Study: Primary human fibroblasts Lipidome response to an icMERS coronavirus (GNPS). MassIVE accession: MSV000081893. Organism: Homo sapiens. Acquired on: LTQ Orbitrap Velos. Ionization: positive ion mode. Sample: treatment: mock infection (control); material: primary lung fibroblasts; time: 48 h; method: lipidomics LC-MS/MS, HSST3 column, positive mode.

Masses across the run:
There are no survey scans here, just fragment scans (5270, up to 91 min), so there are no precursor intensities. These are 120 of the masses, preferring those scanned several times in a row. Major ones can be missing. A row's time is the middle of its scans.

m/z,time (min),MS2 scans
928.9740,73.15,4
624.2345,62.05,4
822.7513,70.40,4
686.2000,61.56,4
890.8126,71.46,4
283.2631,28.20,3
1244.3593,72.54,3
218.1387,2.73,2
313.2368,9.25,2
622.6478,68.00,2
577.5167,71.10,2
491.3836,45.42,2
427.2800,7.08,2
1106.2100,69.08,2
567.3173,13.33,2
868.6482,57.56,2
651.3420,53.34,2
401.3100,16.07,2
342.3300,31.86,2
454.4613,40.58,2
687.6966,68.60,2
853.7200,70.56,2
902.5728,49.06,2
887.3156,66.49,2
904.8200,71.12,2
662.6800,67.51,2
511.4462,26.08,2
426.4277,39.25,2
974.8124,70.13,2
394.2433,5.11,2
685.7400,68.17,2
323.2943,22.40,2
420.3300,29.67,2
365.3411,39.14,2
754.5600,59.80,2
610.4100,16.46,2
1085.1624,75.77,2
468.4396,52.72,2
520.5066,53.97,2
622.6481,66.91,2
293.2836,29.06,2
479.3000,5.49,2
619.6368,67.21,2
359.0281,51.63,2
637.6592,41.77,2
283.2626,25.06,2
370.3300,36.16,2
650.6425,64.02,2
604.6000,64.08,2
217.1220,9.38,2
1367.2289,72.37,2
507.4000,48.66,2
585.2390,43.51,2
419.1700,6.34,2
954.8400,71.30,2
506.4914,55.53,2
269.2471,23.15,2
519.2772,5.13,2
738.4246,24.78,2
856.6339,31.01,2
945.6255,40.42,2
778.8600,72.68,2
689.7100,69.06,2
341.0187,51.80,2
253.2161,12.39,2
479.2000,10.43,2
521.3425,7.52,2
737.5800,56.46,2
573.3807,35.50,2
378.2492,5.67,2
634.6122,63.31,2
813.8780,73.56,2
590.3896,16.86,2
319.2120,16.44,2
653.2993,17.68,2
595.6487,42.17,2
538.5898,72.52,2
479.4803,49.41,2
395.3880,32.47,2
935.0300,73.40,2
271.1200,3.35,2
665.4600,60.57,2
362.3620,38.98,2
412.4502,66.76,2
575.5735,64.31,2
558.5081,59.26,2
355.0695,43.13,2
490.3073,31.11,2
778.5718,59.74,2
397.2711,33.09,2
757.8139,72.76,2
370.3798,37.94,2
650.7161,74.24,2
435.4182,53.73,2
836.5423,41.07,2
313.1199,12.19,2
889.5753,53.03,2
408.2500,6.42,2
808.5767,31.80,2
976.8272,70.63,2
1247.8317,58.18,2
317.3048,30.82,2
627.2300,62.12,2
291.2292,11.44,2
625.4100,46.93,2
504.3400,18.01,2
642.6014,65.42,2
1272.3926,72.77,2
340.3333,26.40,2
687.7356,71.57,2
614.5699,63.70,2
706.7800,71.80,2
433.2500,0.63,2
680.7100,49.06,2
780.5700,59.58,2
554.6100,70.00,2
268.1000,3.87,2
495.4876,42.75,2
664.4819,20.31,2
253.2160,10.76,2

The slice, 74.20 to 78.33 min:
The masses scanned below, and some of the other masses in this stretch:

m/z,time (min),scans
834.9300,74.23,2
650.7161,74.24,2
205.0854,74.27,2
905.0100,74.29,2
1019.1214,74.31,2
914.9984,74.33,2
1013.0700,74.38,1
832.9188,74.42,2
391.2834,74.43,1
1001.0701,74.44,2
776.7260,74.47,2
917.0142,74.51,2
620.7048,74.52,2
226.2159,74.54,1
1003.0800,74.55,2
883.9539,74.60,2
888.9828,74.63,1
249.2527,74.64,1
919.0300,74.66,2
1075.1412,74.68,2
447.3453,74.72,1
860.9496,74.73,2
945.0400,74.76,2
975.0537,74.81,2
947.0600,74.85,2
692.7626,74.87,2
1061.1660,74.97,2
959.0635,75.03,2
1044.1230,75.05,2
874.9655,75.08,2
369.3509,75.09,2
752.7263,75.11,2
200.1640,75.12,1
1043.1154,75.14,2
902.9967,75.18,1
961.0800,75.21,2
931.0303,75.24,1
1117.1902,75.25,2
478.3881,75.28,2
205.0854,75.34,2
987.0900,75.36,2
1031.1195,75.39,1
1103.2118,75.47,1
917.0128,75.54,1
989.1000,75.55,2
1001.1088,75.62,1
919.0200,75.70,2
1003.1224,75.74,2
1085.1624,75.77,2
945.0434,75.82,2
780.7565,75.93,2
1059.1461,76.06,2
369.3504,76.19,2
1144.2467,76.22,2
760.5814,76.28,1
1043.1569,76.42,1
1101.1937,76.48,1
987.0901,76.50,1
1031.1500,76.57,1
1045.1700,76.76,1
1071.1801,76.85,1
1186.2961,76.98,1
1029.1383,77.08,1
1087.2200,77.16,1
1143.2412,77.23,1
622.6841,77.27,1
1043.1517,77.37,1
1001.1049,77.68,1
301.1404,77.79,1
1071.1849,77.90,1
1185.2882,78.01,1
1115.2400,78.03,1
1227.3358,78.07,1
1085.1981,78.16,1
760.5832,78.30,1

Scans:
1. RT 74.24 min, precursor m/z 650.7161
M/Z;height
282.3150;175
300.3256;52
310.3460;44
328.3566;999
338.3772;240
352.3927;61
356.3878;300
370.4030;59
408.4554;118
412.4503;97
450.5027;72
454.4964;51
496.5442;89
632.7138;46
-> Tentative composition C44H92NO+.
Peak assignments: 282.3150 C19H40N+ | 300.3256 C19H42NO+ | 310.3460 C21H44N+ | 328.3566 C21H46NO+ | 338.3772 C23H48N+ | 352.3927 C24H50N+ | 356.3878 C23H50NO+ | 370.4030 C24H52NO+ | 408.4554 C28H58N+ | 412.4503 C27H58NO+ | 450.5027 C31H64N+ | 454.4964 C30H64NO+ | 496.5442 C33H70NO+

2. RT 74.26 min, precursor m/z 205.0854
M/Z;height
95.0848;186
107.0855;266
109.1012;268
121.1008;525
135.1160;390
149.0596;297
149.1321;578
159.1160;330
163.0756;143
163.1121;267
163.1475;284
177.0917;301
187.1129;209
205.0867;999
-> Ion formula C12H13O3+; adduct and structure open. This scan alone may not settle the call.

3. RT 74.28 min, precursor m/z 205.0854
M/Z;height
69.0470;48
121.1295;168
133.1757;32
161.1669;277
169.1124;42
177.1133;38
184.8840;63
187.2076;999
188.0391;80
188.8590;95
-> Ion formula C12H13O3+; adduct and structure open. This scan alone may not settle the call. Much of the strong signal is not assigned to this ion.

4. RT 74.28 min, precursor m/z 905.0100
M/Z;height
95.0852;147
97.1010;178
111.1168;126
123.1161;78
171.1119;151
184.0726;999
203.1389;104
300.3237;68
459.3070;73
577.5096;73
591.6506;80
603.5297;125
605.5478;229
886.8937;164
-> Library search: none. No confident formula. By mass alone: 111.1168 C8H15+, 97.1010 C7H13+, 95.0852 C7H11+.

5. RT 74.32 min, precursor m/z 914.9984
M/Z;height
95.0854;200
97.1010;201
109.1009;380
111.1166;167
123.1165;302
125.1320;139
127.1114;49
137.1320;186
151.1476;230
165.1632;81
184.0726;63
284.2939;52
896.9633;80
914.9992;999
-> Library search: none. No confident formula. By mass alone: 165.1632 C12H21+, 151.1476 C11H19+, 137.1320 C10H17+, 125.1320 C9H17+, 123.1165 C9H15+, 111.1166 C8H15+, 109.1009 C8H13+, 97.1010 C7H13+, 95.0854 C7H11+.

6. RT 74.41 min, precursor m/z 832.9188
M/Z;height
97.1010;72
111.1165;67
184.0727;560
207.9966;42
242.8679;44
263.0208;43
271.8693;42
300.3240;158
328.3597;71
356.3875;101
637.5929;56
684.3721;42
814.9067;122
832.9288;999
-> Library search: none. No confident formula. Precursor loses H2O to 814.9067. By mass alone: 111.1165 C8H15+, 97.1010 C7H13+.

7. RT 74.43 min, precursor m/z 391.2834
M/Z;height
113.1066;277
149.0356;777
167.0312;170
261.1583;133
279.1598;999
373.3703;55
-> Tentative composition C24H39O4+. Much of the strong signal is not assigned to this ion.

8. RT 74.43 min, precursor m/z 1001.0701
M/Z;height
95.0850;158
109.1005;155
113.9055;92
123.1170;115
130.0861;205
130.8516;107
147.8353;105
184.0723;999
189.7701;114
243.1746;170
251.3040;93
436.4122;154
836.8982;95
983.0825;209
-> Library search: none. No confident formula. By mass alone: 123.1170 C9H15+, 109.1005 C8H13+, 95.0850 C7H11+.

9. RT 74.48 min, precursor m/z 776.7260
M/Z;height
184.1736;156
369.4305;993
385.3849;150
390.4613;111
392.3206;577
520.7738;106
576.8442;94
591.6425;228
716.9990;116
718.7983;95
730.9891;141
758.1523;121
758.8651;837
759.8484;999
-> Tentative composition C53H94NO2+.

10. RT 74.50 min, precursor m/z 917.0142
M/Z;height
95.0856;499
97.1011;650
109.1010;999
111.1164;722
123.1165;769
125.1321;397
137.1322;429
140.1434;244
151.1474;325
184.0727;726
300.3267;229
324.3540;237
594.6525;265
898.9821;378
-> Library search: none. No confident formula. By mass alone: 151.1474 C11H19+, 140.1434 C9H18N+, 137.1322 C10H17+, 125.1321 C9H17+, 123.1165 C9H15+, 111.1164 C8H15+, 109.1010 C8H13+, 97.1011 C7H13+, 95.0856 C7H11+.

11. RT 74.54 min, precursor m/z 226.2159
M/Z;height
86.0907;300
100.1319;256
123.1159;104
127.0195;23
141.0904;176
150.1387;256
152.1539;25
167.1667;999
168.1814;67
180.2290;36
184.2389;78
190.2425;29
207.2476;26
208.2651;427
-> Tentative composition C14H28NO+.
Peak assignments: 123.1159 C9H15+

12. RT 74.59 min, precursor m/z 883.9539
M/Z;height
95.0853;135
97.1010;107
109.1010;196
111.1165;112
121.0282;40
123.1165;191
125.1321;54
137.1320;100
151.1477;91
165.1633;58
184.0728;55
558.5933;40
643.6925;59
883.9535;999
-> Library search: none. No confident formula. By mass alone: 165.1633 C12H21+, 151.1477 C11H19+, 137.1320 C10H17+, 125.1321 C9H17+, 123.1165 C9H15+, 111.1165 C8H15+, 109.1010 C8H13+, 97.1010 C7H13+, 95.0853 C7H11+.

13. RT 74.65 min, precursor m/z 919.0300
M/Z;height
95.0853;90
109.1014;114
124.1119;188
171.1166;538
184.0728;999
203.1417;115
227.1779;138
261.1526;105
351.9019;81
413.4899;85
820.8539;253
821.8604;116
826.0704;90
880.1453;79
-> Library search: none. No confident formula. By mass alone: 171.1166 C13H15+, 124.1119 C8H14N+, 109.1014 C8H13+, 95.0853 C7H11+.

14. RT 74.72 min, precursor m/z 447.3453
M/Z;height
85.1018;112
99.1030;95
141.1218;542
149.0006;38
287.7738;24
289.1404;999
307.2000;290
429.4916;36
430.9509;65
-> Tentative composition C28H47O4+. Much of the strong signal is not assigned to this ion.

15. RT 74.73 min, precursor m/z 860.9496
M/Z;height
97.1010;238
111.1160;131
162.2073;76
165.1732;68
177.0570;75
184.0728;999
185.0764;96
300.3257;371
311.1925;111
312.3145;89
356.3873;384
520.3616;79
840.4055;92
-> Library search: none. No confident formula. By mass alone: 111.1160 C8H15+, 97.1010 C7H13+.

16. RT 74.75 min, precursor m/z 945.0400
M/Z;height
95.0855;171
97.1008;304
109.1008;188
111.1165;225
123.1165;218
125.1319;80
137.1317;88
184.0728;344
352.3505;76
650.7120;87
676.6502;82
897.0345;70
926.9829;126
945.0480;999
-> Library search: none. No confident formula. Precursor loses CH4S to 897.0345. By mass alone: 125.1319 C9H17+, 123.1165 C9H15+, 111.1165 C8H15+, 109.1008 C8H13+, 97.1008 C7H13+, 95.0855 C7H11+.

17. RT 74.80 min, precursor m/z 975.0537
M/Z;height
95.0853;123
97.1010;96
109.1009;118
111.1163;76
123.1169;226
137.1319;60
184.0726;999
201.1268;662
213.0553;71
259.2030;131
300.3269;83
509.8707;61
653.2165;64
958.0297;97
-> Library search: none. No confident formula. By mass alone: 137.1319 C10H17+, 123.1169 C9H15+, 111.1163 C8H15+, 109.1009 C8H13+, 97.1010 C7H13+, 95.0853 C7H11+.

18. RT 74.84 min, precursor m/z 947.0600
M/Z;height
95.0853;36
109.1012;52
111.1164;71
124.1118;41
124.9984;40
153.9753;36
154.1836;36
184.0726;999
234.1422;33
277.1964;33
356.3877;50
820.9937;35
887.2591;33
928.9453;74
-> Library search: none. No confident formula. By mass alone: 111.1164 C8H15+, 109.1012 C8H13+.

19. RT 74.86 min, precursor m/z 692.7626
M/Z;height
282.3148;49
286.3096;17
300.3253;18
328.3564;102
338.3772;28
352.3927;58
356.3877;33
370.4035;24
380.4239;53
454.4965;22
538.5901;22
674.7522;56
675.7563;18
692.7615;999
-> Likely inorganic or metal-containing ion. This scan alone may not settle the call.

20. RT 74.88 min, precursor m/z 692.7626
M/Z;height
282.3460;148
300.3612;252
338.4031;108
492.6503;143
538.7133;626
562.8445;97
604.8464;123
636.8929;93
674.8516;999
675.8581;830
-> Likely inorganic or metal-containing ion. This scan alone may not settle the call.

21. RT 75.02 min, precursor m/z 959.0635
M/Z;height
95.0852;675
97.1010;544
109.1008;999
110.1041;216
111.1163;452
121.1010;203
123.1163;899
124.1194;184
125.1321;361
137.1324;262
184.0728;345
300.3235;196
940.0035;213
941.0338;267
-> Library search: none. No confident formula. By mass alone: 137.1324 C10H17+, 125.1321 C9H17+, 123.1163 C9H15+, 121.1010 C9H13+, 111.1163 C8H15+, 109.1008 C8H13+, 97.1010 C7H13+, 95.0852 C7H11+.

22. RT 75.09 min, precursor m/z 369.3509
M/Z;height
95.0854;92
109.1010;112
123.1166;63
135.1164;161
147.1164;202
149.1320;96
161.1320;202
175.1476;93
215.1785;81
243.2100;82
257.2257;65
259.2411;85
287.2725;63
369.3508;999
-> Ion formula C27H45+; adduct and structure open. Class: Steroids and steroid derivatives.
Peak assignments: 95.0854 C7H11+ | 109.1010 C8H13+ | 123.1166 C9H15+ | 135.1164 C10H15+ | 147.1164 C11H15+ | 149.1320 C11H17+ | 161.1320 C12H17+ | 175.1476 C13H19+ | 215.1785 C16H23+ | 243.2100 C18H27+ | 257.2257 C19H29+ | 259.2411 C19H31+ | 287.2725 C21H35+ | 369.3508 C27H45+ (precursor)

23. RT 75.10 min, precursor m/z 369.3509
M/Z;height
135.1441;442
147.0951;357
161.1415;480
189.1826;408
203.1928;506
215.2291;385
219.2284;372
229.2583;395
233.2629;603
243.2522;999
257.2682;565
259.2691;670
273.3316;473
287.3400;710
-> Ion formula C27H45+; adduct and structure open. This scan alone may not settle the call. Much of the strong signal is not assigned to this ion.

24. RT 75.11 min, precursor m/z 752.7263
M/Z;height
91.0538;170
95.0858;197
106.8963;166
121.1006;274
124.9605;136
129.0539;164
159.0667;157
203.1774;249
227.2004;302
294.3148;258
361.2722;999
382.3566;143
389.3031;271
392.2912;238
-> Tentative composition C51H94NO2+.

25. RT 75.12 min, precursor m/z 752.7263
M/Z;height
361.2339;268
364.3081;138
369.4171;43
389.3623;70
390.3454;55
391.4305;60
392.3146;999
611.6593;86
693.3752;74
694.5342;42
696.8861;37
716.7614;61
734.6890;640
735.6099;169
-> Tentative composition C51H94NO2+. This scan alone may not settle the call.

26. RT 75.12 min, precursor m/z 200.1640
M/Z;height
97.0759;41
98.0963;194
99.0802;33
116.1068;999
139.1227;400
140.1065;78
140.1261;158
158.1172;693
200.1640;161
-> C11H22NO2+; most likely C11H21NO2 as [M+H]+. No structure assigned.
Peak assignments: 98.0963 C6H12N+ | 116.1068 C6H14NO+ | 140.1065 C8H14NO+ | 158.1172 C8H16NO2+ | 200.1640 C11H22NO2+ (precursor)

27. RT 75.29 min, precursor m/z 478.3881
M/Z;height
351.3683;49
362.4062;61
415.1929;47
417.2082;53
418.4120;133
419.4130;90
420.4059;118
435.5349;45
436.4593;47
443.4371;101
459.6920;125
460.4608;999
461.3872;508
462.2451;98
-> Tentative composition C29H52NO4+. This scan alone may not settle the call.

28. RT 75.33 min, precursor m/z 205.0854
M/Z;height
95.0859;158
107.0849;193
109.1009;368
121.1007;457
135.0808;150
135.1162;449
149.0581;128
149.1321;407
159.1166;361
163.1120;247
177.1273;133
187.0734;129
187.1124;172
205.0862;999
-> Ion formula C12H13O3+; adduct and structure open.

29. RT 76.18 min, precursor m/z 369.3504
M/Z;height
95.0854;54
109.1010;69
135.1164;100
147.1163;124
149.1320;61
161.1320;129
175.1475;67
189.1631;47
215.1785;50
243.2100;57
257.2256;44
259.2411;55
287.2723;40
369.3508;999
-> Ion formula C27H45+; adduct and structure open.
Peak assignments: 95.0854 C7H11+ | 109.1010 C8H13+ | 135.1164 C10H15+ | 147.1163 C11H15+ | 149.1320 C11H17+ | 161.1320 C12H17+ | 175.1475 C13H19+ | 189.1631 C14H21+ | 215.1785 C16H23+ | 243.2100 C18H27+ | 257.2256 C19H29+ | 259.2411 C19H31+ | 287.2723 C21H35+ | 369.3508 C27H45+ (precursor)

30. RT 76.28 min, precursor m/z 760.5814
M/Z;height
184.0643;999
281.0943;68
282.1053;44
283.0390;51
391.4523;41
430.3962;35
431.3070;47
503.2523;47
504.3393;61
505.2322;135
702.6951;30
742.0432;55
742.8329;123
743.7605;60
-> Tentative composition C42H83NO8P+. Class: Glycerophospholipids.

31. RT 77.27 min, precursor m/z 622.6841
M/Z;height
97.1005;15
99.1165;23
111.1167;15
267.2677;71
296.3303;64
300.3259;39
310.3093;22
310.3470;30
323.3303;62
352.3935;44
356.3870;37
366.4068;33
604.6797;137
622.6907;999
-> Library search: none. No confident formula. By mass alone: 111.1167 C8H15+, 99.1165 C7H15+, 97.1005 C7H13+.

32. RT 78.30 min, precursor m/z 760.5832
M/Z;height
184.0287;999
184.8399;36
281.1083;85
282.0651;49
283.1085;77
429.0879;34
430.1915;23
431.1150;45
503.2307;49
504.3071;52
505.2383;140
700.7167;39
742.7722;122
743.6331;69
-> Ion formula C42H83NO8P+; adduct and structure open.
Peak assignments: 283.1085 C14H20O4P+ | 504.3071 C25H47NO7P+

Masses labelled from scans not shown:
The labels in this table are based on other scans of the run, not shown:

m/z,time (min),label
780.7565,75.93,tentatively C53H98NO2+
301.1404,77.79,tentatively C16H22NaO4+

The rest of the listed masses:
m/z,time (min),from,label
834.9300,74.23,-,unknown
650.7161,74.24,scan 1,tentatively C44H92NO+
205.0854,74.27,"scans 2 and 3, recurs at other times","probably C12H13O3+ (perhaps background, or a peak's tail)"
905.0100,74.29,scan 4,unknown
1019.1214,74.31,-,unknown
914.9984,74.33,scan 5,unknown
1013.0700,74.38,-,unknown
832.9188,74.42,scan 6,unknown
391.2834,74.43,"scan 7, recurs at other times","tentatively C24H39O4+ (the spectrum may be mixed) (perhaps background, or a peak's tail)"
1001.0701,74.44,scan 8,unknown
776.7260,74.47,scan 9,tentatively C53H94NO2+
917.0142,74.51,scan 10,unknown
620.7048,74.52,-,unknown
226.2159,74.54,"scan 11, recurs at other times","tentatively C14H28NO+ (perhaps background, or a peak's tail)"
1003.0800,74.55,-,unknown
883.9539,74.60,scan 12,unknown
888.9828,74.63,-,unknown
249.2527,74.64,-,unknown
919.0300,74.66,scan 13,unknown
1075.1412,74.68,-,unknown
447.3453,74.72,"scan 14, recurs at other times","tentatively C28H47O4+ (the spectrum may be mixed) (perhaps background, or a peak's tail)"
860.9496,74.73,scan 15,unknown
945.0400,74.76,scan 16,unknown
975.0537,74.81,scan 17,unknown
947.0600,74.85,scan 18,unknown
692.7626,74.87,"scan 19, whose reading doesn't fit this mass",unknown
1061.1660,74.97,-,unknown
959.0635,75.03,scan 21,unknown
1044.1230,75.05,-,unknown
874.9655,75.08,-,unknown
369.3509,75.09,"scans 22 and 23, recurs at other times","C27H45+ (perhaps background, or a peak's tail)"
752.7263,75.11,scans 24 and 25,tentatively C51H94NO2+
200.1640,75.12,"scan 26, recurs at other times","probably C11H21NO2 [M+H]+ (perhaps background, or a peak's tail)"
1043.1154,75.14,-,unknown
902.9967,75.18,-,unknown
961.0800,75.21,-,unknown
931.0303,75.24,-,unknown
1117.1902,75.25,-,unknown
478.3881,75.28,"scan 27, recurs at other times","tentatively C29H52NO4+ (perhaps background, or a peak's tail)"
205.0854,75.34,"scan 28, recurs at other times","probably C12H13O3+ (perhaps background, or a peak's tail)"
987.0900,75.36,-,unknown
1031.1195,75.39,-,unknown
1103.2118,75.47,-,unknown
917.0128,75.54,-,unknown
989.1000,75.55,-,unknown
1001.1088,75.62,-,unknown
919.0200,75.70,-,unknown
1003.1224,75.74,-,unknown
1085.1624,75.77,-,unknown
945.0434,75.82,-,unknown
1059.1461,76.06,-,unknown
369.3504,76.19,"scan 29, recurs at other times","C27H45+ (perhaps background, or a peak's tail)"
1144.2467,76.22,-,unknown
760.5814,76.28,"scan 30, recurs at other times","tentatively C42H83NO8P+ (perhaps background, or a peak's tail)"
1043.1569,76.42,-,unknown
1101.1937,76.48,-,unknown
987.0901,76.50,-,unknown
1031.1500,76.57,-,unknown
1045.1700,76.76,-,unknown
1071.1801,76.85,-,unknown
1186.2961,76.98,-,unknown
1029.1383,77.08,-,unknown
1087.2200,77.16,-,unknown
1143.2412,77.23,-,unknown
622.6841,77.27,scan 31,unknown
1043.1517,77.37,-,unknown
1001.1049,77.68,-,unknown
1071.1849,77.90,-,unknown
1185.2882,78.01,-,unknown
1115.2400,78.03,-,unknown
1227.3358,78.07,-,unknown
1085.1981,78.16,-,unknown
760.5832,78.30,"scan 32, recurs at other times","C42H83NO8P+ (perhaps background, or a peak's tail)"